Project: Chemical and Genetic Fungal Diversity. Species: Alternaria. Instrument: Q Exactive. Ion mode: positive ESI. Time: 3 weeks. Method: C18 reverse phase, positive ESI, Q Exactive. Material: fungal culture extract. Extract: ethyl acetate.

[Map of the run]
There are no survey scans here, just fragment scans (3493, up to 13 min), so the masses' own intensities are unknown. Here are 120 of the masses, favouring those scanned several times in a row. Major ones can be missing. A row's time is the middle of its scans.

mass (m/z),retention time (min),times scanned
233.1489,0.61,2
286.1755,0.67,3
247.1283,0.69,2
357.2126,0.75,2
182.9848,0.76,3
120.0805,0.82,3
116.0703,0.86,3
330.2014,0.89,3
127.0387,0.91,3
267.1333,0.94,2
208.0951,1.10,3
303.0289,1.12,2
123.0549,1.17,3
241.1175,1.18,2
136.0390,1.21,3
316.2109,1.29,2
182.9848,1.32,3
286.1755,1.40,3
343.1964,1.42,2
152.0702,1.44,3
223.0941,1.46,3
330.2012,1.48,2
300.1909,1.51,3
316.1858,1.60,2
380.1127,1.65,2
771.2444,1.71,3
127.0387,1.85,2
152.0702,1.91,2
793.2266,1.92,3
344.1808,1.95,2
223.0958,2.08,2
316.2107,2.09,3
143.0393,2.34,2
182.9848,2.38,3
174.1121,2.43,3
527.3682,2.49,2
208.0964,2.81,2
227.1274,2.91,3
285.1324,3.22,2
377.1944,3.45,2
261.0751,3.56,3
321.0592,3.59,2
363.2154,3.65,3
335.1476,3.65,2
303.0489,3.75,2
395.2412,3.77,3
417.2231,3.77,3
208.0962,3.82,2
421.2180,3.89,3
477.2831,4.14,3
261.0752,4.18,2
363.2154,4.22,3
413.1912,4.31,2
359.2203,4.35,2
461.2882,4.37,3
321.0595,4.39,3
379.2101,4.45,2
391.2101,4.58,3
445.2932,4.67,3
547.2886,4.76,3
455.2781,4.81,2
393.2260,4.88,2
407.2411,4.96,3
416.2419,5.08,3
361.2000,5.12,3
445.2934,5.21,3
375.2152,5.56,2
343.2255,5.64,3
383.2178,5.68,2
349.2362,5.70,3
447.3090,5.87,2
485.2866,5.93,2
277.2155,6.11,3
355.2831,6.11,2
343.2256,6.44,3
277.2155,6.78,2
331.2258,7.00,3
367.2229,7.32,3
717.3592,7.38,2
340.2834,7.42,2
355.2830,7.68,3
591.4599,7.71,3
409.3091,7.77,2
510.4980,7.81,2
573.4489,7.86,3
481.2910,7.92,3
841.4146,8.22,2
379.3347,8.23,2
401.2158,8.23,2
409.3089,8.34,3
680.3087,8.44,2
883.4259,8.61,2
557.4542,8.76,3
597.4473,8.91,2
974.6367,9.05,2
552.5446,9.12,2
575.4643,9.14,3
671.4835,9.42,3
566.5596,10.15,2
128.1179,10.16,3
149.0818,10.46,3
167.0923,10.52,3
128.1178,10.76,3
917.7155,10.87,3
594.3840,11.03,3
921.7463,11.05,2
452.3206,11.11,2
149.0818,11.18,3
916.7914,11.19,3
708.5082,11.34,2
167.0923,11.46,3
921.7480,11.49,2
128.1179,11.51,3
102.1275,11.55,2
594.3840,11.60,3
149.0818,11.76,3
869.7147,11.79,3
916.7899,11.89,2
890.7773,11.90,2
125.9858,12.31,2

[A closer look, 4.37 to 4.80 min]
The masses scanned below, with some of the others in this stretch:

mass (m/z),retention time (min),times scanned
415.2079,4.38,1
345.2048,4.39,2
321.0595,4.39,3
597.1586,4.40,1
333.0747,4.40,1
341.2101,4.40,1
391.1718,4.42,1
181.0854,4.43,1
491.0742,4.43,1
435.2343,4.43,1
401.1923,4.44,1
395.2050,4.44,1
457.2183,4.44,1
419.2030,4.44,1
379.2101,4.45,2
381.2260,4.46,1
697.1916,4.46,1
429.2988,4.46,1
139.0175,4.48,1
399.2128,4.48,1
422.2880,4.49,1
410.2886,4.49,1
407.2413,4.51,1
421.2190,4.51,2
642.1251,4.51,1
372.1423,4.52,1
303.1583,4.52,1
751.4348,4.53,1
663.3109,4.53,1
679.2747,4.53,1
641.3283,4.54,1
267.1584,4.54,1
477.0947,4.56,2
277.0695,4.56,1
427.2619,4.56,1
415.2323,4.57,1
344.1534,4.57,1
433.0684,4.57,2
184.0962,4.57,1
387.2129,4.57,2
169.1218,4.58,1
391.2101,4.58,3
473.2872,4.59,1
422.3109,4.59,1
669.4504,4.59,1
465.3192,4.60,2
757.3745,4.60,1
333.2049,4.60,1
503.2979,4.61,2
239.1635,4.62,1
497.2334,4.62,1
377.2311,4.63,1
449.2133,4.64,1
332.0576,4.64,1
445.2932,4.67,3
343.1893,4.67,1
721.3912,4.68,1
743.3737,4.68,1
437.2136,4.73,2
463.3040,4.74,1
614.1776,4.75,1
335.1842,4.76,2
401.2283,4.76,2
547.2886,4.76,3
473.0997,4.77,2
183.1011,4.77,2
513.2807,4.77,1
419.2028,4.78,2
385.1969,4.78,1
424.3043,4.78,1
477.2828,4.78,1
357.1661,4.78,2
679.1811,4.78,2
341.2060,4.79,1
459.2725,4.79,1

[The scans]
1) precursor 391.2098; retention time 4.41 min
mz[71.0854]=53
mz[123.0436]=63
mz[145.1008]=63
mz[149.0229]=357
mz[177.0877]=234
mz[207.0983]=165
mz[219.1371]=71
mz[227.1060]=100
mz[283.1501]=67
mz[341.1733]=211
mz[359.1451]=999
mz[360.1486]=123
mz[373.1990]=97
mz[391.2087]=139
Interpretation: Probably not a sample metabolite as such: calcium adduct ion, CaC16H35N2O6+.

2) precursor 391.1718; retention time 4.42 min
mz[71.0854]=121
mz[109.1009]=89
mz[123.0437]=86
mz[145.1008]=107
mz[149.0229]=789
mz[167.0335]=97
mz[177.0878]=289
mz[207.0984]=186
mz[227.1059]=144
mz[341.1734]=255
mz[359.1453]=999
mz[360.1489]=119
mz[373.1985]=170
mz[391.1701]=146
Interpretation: Ion C19H28NaO7+, likely [M+Na]+ of C19H28O7; structure open.
Annotated peaks: 71.0854 C5H11+ | 109.1009 C8H13+ | 123.0437 C7H7O2+ | 145.1008 C11H13+ | 149.0229 C8H5O3+ | 167.0335 C8H7O4+ | 177.0878 C9H14NaO2+ | 207.0984 C10H16NaO3+ | 359.1453 C18H24NaO6+ | 391.1701 precursor

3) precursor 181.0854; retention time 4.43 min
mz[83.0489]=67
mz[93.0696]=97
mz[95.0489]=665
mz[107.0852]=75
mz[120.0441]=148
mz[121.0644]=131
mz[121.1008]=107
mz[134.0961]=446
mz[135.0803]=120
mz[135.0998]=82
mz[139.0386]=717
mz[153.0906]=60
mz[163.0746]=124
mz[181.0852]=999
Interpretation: Ion C10H13O3+, likely [M+H]+ of C10H12O3; structure open.
Annotated peaks: 83.0489 C5H7O+ | 93.0696 C7H9+ | 95.0489 C6H7O+ | 107.0852 C8H11+ | 121.0644 C8H9O+ | 135.0803 C9H11O+ | 139.0386 C7H7O3+ | 153.0906 C9H13O2+ | 163.0746 C10H11O2+ | 181.0852 precursor

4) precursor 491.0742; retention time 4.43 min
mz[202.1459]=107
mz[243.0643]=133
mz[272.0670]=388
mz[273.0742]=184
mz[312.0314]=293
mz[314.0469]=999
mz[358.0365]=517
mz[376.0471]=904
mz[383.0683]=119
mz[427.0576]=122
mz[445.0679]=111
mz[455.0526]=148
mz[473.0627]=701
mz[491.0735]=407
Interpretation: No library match. Candidate ion formulas, none certain: C21H19N2O10S+, score 0.48. Precursor loses H2O to 473.0627, 2 H2O to 455.0526, CH2O2 to 445.0679, CH2O2 + H2O to 427.0576.

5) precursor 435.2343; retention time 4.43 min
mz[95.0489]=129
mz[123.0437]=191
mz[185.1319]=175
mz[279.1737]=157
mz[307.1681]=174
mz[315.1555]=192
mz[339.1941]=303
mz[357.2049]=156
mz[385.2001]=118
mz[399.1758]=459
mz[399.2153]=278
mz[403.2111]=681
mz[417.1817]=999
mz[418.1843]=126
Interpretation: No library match. No formula scored well. Small ions: 123.0437 C7H7O2+, 95.0489 C6H7O+.

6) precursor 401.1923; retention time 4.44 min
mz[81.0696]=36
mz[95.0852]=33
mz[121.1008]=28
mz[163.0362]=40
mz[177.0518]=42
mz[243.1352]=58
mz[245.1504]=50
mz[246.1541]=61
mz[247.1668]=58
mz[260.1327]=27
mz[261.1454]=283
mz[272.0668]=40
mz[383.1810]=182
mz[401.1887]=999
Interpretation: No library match. Candidate ion formulas, none certain: C21H30NaO6+, score 0.28. Precursor loses H2O to 383.1810. Small ions: 121.1008 C9H13+, 95.0852 C7H11+, 81.0696 C6H9+.

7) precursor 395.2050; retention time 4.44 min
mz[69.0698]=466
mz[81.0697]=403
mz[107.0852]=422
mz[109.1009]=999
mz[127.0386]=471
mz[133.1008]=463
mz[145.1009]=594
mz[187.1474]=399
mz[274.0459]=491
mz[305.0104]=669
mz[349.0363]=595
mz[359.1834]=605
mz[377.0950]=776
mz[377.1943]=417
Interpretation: Ion C21H31O7+, likely [M+H]+ of C21H30O7; structure open.
Annotated peaks: 69.0698 C5H9+ | 81.0697 C6H9+ | 107.0852 C8H11+ | 109.1009 C8H13+ | 127.0386 C6H7O3+ | 133.1008 C10H13+ | 145.1009 C11H13+ | 187.1474 C14H19+ | 359.1834 C21H27O5+ | 377.1943 C21H29O6+

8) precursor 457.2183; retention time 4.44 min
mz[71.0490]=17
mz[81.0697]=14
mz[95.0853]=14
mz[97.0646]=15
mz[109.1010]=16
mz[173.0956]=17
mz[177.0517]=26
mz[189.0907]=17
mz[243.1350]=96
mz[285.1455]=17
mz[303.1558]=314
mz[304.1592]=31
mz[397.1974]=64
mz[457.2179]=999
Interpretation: Ion C24H34NaO7+, likely [M+Na]+ of C24H34O7; structure open.
Annotated peaks: 71.0490 C4H7O+ | 81.0697 C6H9+ | 95.0853 C7H11+ | 97.0646 C6H9O+ | 109.1010 C8H13+ | 173.0956 C12H13O+ | 177.0517 C8H10NaO3+ | 189.0907 C12H13O2+ | 243.1350 C14H20NaO2+ | 285.1455 C16H22NaO3+ | 303.1558 C16H24NaO4+ | 397.1974 C22H30NaO5+ | 457.2179 precursor

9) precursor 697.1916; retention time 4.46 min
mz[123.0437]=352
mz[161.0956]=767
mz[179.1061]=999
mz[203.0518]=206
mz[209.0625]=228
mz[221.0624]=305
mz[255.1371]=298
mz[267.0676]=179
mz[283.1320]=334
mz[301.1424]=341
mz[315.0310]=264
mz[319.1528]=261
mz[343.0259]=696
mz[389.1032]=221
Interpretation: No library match. Candidate ion formulas, none certain: C29H38NaO18+, score 0.13. Small ions: 123.0437 C7H7O2+.

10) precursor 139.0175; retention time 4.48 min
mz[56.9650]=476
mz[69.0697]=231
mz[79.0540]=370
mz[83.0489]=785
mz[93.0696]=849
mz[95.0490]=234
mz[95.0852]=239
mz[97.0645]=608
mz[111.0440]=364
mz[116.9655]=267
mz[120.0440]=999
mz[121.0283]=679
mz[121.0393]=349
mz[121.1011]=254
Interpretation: Probably not a sample metabolite as such: calcium adduct ion, CaC4H7N2O+. A better scan would help confirm this.

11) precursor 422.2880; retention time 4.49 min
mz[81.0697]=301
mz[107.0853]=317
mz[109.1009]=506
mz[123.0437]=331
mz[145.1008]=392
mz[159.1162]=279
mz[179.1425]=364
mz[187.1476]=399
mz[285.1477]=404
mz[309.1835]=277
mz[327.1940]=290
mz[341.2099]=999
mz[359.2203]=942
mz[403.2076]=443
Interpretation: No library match. Candidate ion formulas, none certain: C24H40NO5+, score 0.62. Assuming C24H40NO5+: fragment formulas: 359.2203 C22H31O4+, 341.2099 C22H29O3+, 327.1940 C21H27O3+, 309.1835 C21H25O2+, 187.1476 C14H19+, 179.1425 C12H19O+, 159.1162 C12H15+, 145.1008 C11H13+, 123.0437 C7H7O2+, 109.1009 C8H13+, 107.0853 C8H11+, 81.0697 C6H9+.

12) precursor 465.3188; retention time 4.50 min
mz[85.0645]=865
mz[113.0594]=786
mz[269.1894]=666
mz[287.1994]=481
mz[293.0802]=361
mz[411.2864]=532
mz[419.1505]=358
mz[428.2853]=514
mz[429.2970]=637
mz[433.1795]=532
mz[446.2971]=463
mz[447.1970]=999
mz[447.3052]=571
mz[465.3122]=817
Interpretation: Tentative composition C27H45O6+. A better scan would help confirm this.

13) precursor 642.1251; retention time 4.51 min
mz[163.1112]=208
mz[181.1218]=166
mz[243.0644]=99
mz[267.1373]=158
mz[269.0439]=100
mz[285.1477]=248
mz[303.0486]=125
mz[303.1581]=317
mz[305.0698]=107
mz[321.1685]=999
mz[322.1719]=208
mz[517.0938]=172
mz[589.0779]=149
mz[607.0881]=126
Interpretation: Tentative composition C30H28NO13S+. This ion alone may not settle the call.

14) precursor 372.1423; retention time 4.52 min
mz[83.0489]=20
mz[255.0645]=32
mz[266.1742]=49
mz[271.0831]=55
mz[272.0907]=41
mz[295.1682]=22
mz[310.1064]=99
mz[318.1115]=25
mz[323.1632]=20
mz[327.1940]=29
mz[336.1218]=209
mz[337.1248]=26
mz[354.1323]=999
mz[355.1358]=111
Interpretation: Ion C20H22NO6+, likely [M+H]+ of C20H21NO6; structure open.
Annotated peaks: 272.0907 C15H14NO4+ | 310.1064 C18H16NO4+ | 336.1218 C20H18NO4+ | 354.1323 C20H20NO5+

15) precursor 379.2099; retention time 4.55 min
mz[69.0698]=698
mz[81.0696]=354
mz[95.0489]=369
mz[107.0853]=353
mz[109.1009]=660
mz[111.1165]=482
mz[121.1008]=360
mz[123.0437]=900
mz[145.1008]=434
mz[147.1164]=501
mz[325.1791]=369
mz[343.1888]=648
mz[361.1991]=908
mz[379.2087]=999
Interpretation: Ion formula C21H31O6+; adduct and structure open.
Annotated peaks: 69.0698 C5H9+ | 81.0696 C6H9+ | 95.0489 C6H7O+ | 107.0853 C8H11+ | 109.1009 C8H13+ | 111.1165 C8H15+ | 121.1008 C9H13+ | 123.0437 C7H7O2+ | 145.1008 C11H13+ | 147.1164 C11H15+ | 325.1791 C21H25O3+ | 343.1888 C21H27O4+ | 361.1991 C21H29O5+ | 379.2087 precursor

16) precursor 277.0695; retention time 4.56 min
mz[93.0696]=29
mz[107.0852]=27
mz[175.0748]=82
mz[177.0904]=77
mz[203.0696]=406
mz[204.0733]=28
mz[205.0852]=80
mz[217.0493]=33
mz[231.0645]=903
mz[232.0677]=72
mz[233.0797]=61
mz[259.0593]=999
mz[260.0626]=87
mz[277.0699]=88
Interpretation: Ion C14H13O6+, likely [M+H]+ of C14H12O6; structure open.
Annotated peaks: 175.0748 C11H11O2+ | 177.0904 C11H13O2+ | 203.0696 C12H11O3+ | 205.0852 C12H13O3+ | 231.0645 C13H11O4+ | 233.0797 C13H13O4+ | 259.0593 C14H11O5+ | 277.0699 precursor

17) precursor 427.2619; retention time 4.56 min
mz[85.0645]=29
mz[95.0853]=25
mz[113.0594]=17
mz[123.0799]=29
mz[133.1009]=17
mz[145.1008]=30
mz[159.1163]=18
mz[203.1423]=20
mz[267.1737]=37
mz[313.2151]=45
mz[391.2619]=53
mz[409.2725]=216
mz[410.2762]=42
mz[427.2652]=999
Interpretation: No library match. No formula scored well. Small ions: 159.1163 C12H15+, 145.1008 C11H13+, 133.1009 C10H13+, 123.0799 C8H11O+, 113.0594 C6H9O2+, 95.0853 C7H11+, 85.0645 C5H9O+.

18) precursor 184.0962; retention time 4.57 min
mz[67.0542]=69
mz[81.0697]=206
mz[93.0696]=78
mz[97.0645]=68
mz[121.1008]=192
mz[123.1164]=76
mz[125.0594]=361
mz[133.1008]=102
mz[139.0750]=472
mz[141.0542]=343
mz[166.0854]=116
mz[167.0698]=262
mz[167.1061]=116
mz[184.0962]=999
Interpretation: Ion C9H14NO3+, likely [M+H]+ of C9H13NO3; structure open.
Annotated peaks: 67.0542 C5H7+ | 81.0697 C6H9+ | 93.0696 C7H9+ | 97.0645 C6H9O+ | 125.0594 C7H9O2+ | 139.0750 C8H11O2+ | 141.0542 C7H9O3+ | 166.0854 C9H12NO2+ | 167.0698 C9H11O3+ | 184.0962 precursor
Structure candidates for C9H13NO3 [M+H]+, most likely first: 0.19 3-Aipta, CC(=O)C1=C(O)C(C(C)C)NC1=O | 0.81 something else

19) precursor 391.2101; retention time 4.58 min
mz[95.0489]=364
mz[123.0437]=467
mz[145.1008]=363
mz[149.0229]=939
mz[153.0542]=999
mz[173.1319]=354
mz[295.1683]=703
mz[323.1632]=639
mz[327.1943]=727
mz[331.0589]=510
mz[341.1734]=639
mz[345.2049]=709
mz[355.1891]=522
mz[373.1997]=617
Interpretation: Ion formula C22H31O6+; adduct and structure open.
Annotated peaks: 95.0489 C6H7O+ | 123.0437 C7H7O2+ | 145.1008 C11H13+ | 149.0229 C8H5O3+ | 153.0542 C8H9O3+ | 173.1319 C13H17+ | 295.1683 C20H23O2+ | 323.1632 C21H23O3+ | 327.1943 C21H27O3+ | 341.1734 C21H25O4+ | 345.2049 C21H29O4+ | 355.1891 C22H27O4+ | 373.1997 C22H29O5+

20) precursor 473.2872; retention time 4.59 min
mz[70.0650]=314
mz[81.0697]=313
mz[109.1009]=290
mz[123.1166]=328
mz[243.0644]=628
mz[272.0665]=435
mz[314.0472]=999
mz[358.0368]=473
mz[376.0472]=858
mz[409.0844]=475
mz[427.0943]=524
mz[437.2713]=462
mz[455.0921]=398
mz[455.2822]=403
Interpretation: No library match. No formula scored well. Small ions: 123.1166 C9H15+, 109.1009 C8H13+, 81.0697 C6H9+, 70.0650 C4H8N+. Often a marker: 70.0650 (proline immonium); isomers are possible.

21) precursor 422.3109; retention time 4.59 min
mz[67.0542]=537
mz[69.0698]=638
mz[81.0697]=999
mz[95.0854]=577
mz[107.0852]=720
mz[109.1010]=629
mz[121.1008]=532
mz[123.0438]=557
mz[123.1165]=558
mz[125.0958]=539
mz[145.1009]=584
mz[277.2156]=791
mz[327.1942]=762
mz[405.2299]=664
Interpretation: Probably MG 18:1;O3, C21H40O7, as [M+NH4]+. A better scan would help confirm this.
Annotated peaks: 67.0542 C5H7+ | 69.0698 C5H9+ | 81.0697 C6H9+ | 95.0854 C7H11+ | 107.0852 C8H11+ | 109.1010 C8H13+ | 121.1008 C9H13+ | 123.0438 C7H7O2+ | 123.1165 C9H15+ | 125.0958 C8H13O+ | 145.1009 C11H13+ | 277.2156 C18H29O2+

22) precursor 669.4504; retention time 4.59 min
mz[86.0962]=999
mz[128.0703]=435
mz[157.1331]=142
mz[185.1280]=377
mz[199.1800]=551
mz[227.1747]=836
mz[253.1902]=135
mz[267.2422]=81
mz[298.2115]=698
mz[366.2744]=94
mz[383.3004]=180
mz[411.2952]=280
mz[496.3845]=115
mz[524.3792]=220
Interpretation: Ion C33H61N6O8+, likely [M+H]+ of C33H60N6O8; structure open.
Annotated peaks: 86.0962 C5H12N+ | 128.0703 C6H10NO2+ | 157.1331 C8H17N2O+ | 185.1280 C9H17N2O2+ | 199.1800 C11H23N2O+ | 227.1747 C12H23N2O2+ | 253.1902 C14H25N2O2+ | 267.2422 C16H31N2O+ | 298.2115 C15H28N3O3+ | 366.2744 C20H36N3O3+ | 383.3004 C20H39N4O3+ | 524.3792 C27H50N5O5+

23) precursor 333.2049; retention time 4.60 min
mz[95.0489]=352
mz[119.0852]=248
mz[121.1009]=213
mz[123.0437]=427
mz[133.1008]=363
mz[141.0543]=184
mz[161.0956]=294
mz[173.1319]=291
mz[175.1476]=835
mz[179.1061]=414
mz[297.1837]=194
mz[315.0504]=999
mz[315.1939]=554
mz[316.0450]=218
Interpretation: Ion C20H29O4+, likely [M+H]+ of C20H28O4; structure open.
Annotated peaks: 95.0489 C6H7O+ | 119.0852 C9H11+ | 121.1009 C9H13+ | 123.0437 C7H7O2+ | 133.1008 C10H13+ | 141.0543 C7H9O3+ | 161.0956 C11H13O+ | 173.1319 C13H17+ | 175.1476 C13H19+ | 179.1061 C11H15O2+ | 297.1837 C20H25O2+ | 315.1939 C20H27O3+

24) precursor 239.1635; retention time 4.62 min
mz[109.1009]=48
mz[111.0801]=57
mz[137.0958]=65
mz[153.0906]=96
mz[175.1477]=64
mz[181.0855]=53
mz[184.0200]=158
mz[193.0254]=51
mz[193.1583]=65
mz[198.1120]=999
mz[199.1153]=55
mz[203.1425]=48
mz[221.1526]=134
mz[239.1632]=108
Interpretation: Tentative composition C14H23O3+. Some main peaks are unassigned, so the spectrum may be mixed.

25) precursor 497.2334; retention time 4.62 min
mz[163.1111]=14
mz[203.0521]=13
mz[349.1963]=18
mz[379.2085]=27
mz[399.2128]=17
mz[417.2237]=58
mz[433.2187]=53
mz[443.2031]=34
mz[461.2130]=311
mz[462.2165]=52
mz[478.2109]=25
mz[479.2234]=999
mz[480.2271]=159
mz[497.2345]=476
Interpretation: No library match. No formula scored well. Precursor loses H2O to 479.2234, 2 H2O to 461.2130.

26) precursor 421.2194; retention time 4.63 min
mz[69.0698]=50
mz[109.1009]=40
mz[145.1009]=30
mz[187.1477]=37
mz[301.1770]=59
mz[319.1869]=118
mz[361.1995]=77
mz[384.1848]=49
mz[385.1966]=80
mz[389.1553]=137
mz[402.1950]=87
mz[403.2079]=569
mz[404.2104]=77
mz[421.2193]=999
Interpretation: Ion C21H34NaO7+, likely [M+Na]+ of C21H34O7; structure open.
Annotated peaks: 69.0698 C5H9+ | 109.1009 C8H13+ | 145.1009 C11H13+ | 187.1477 C14H19+ | 301.1770 C17H26NaO3+ | 319.1869 C17H28NaO4+ | 361.1995 C21H29O5+ | 403.2079 C21H32NaO6+ | 421.2193 precursor

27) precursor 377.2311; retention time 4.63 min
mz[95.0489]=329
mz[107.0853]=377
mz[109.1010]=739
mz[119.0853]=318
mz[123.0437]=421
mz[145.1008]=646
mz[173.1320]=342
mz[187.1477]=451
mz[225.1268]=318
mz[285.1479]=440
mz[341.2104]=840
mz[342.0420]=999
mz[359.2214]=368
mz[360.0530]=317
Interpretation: Ion C22H33O5+, likely [M+H]+ of C22H32O5; structure open.
Annotated peaks: 95.0489 C6H7O+ | 107.0853 C8H11+ | 109.1010 C8H13+ | 119.0853 C9H11+ | 123.0437 C7H7O2+ | 145.1008 C11H13+ | 173.1320 C13H17+ | 187.1477 C14H19+ | 341.2104 C22H29O3+ | 359.2214 C22H31O4+

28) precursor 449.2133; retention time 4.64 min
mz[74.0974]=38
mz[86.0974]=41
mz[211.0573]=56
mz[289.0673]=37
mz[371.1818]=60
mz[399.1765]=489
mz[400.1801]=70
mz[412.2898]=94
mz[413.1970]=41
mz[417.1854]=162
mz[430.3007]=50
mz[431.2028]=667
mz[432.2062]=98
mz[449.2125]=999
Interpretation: Ion C22H34NaO8+, likely [M+Na]+ of C22H34O8; structure open.
Annotated peaks: 211.0573 C8H12NaO5+ | 289.0673 C13H14NaO6+ | 371.1818 C20H28NaO5+ | 431.2028 C22H32NaO7+ | 449.2125 precursor

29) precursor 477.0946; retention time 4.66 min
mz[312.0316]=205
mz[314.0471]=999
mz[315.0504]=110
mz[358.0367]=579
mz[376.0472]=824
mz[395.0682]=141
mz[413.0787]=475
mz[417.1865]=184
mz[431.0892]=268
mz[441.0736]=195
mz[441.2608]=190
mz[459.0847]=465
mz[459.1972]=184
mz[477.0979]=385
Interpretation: Tentative composition C21H21N2O9S+.
Annotated peaks: 312.0316 C16H10NO4S+ | 314.0471 C16H12NO4S+ | 358.0367 C17H12NO6S+ | 376.0472 C17H14NO7S+ | 395.0682 C20H15N2O5S+ | 413.0787 C20H17N2O6S+ | 431.0892 C20H19N2O7S+ | 441.0736 C21H17N2O7S+ | 459.0847 C21H19N2O8S+ | 477.0979 precursor

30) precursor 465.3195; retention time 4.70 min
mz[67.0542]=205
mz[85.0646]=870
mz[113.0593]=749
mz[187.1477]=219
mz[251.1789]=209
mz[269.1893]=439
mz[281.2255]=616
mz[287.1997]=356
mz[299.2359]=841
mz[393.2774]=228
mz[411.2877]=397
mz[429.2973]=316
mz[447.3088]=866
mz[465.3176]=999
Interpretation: Ion C27H45O6+, likely [M+H]+ of C27H44O6; structure open. Likely class: Steroids and steroid derivatives.
Annotated peaks: 67.0542 C5H7+ | 85.0646 C5H9O+ | 113.0593 C6H9O2+ | 187.1477 C14H19+ | 251.1789 C19H23+ | 287.1997 C19H27O2+ | 299.2359 C21H31O+ | 393.2774 C27H37O2+ | 411.2877 C27H39O3+ | 447.3088 C27H43O5+ | 465.3176 precursor

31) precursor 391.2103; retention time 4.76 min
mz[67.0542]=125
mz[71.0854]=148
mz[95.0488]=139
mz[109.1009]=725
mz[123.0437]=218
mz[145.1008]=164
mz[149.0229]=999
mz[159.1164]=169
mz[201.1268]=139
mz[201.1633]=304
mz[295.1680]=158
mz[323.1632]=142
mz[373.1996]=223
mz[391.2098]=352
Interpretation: Ion formula C22H31O6+; adduct and structure open.
Annotated peaks: 67.0542 C5H7+ | 71.0854 C5H11+ | 95.0488 C6H7O+ | 109.1009 C8H13+ | 123.0437 C7H7O2+ | 145.1008 C11H13+ | 149.0229 C8H5O3+ | 159.1164 C12H15+ | 201.1268 C14H17O+ | 201.1633 C15H21+ | 295.1680 C20H23O2+ | 323.1632 C21H23O3+ | 373.1996 C22H29O5+ | 391.2098 precursor

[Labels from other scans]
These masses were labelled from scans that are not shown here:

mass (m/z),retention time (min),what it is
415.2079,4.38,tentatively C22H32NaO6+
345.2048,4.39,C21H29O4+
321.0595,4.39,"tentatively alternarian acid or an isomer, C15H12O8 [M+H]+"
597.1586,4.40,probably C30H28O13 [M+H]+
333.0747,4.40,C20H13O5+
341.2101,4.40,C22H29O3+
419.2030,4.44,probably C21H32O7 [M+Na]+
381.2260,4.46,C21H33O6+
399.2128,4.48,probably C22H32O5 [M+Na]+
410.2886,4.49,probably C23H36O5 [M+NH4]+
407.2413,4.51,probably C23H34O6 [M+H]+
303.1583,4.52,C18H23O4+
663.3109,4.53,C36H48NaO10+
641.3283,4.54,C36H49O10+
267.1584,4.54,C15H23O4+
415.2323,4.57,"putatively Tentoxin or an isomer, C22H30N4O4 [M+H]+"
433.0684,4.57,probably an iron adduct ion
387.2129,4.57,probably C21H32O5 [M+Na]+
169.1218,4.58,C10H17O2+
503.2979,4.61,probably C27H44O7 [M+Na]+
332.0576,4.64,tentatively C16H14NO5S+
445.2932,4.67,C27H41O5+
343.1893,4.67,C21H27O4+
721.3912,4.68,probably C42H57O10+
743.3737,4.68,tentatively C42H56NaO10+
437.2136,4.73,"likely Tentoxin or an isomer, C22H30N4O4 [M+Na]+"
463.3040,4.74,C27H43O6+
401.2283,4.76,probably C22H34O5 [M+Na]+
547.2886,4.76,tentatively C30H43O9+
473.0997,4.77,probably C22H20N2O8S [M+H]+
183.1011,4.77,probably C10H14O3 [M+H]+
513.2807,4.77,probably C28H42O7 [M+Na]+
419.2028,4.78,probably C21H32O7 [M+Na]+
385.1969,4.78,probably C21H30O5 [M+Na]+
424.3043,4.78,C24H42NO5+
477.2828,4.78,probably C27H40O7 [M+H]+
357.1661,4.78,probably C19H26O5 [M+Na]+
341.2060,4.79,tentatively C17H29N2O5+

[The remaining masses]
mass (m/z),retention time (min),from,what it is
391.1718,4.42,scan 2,probably C19H28O7 [M+Na]+
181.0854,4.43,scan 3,probably C10H12O3 [M+H]+
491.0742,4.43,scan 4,not assigned
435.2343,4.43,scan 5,not assigned
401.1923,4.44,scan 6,not assigned
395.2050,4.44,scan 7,probably C21H30O7 [M+H]+
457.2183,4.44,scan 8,probably C24H34O7 [M+Na]+
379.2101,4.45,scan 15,C21H31O6+
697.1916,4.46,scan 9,not assigned
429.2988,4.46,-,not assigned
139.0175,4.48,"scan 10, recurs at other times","probably a calcium adduct ion (perhaps background, or a peak's tail)"
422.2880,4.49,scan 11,not assigned
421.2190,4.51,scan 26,probably C21H34O7 [M+Na]+
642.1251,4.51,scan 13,tentatively C30H28NO13S+
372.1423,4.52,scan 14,probably C20H21NO6 [M+H]+
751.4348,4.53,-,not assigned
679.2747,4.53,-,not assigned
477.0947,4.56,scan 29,tentatively C21H21N2O9S+
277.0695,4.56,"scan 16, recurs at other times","probably C14H12O6 [M+H]+ (perhaps background, or a peak's tail)"
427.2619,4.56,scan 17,not assigned
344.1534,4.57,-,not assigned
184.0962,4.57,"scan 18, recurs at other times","probably C9H13NO3 [M+H]+ (perhaps background, or a peak's tail)"
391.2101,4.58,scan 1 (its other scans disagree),probably a calcium adduct ion
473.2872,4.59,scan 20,not assigned
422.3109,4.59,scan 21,"likely MG 18:1;O3, C21H40O7 [M+NH4]+"
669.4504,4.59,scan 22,probably C33H60N6O8 [M+H]+
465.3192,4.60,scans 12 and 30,probably C27H44O6 [M+H]+
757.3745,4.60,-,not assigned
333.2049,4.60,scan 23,probably C20H28O4 [M+H]+
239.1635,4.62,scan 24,tentatively C14H23O3+ (the spectrum may be mixed)
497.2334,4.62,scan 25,not assigned
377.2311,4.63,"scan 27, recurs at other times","probably C22H32O5 [M+H]+ (perhaps background, or a peak's tail)"
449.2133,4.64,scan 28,probably C22H34O8 [M+Na]+
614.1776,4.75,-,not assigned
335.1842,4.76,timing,probably [M+H]+ of the molecule that gives 357.1661 (C19H26O5)
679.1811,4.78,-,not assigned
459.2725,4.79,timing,probably [M+H-H2O]+ of the molecule that gives 477.2828 (C27H40O7)

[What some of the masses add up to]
- At 4.78 min, 2 masses probably come from one molecule, C27H40O7: 477.2828 [M+H]+ and 459.2725 [M+H-H2O]+.
- At 4.78 min, 2 masses probably come from one molecule, C19H26O5: 357.1661 [M+Na]+ and 335.1842 [M+H]+.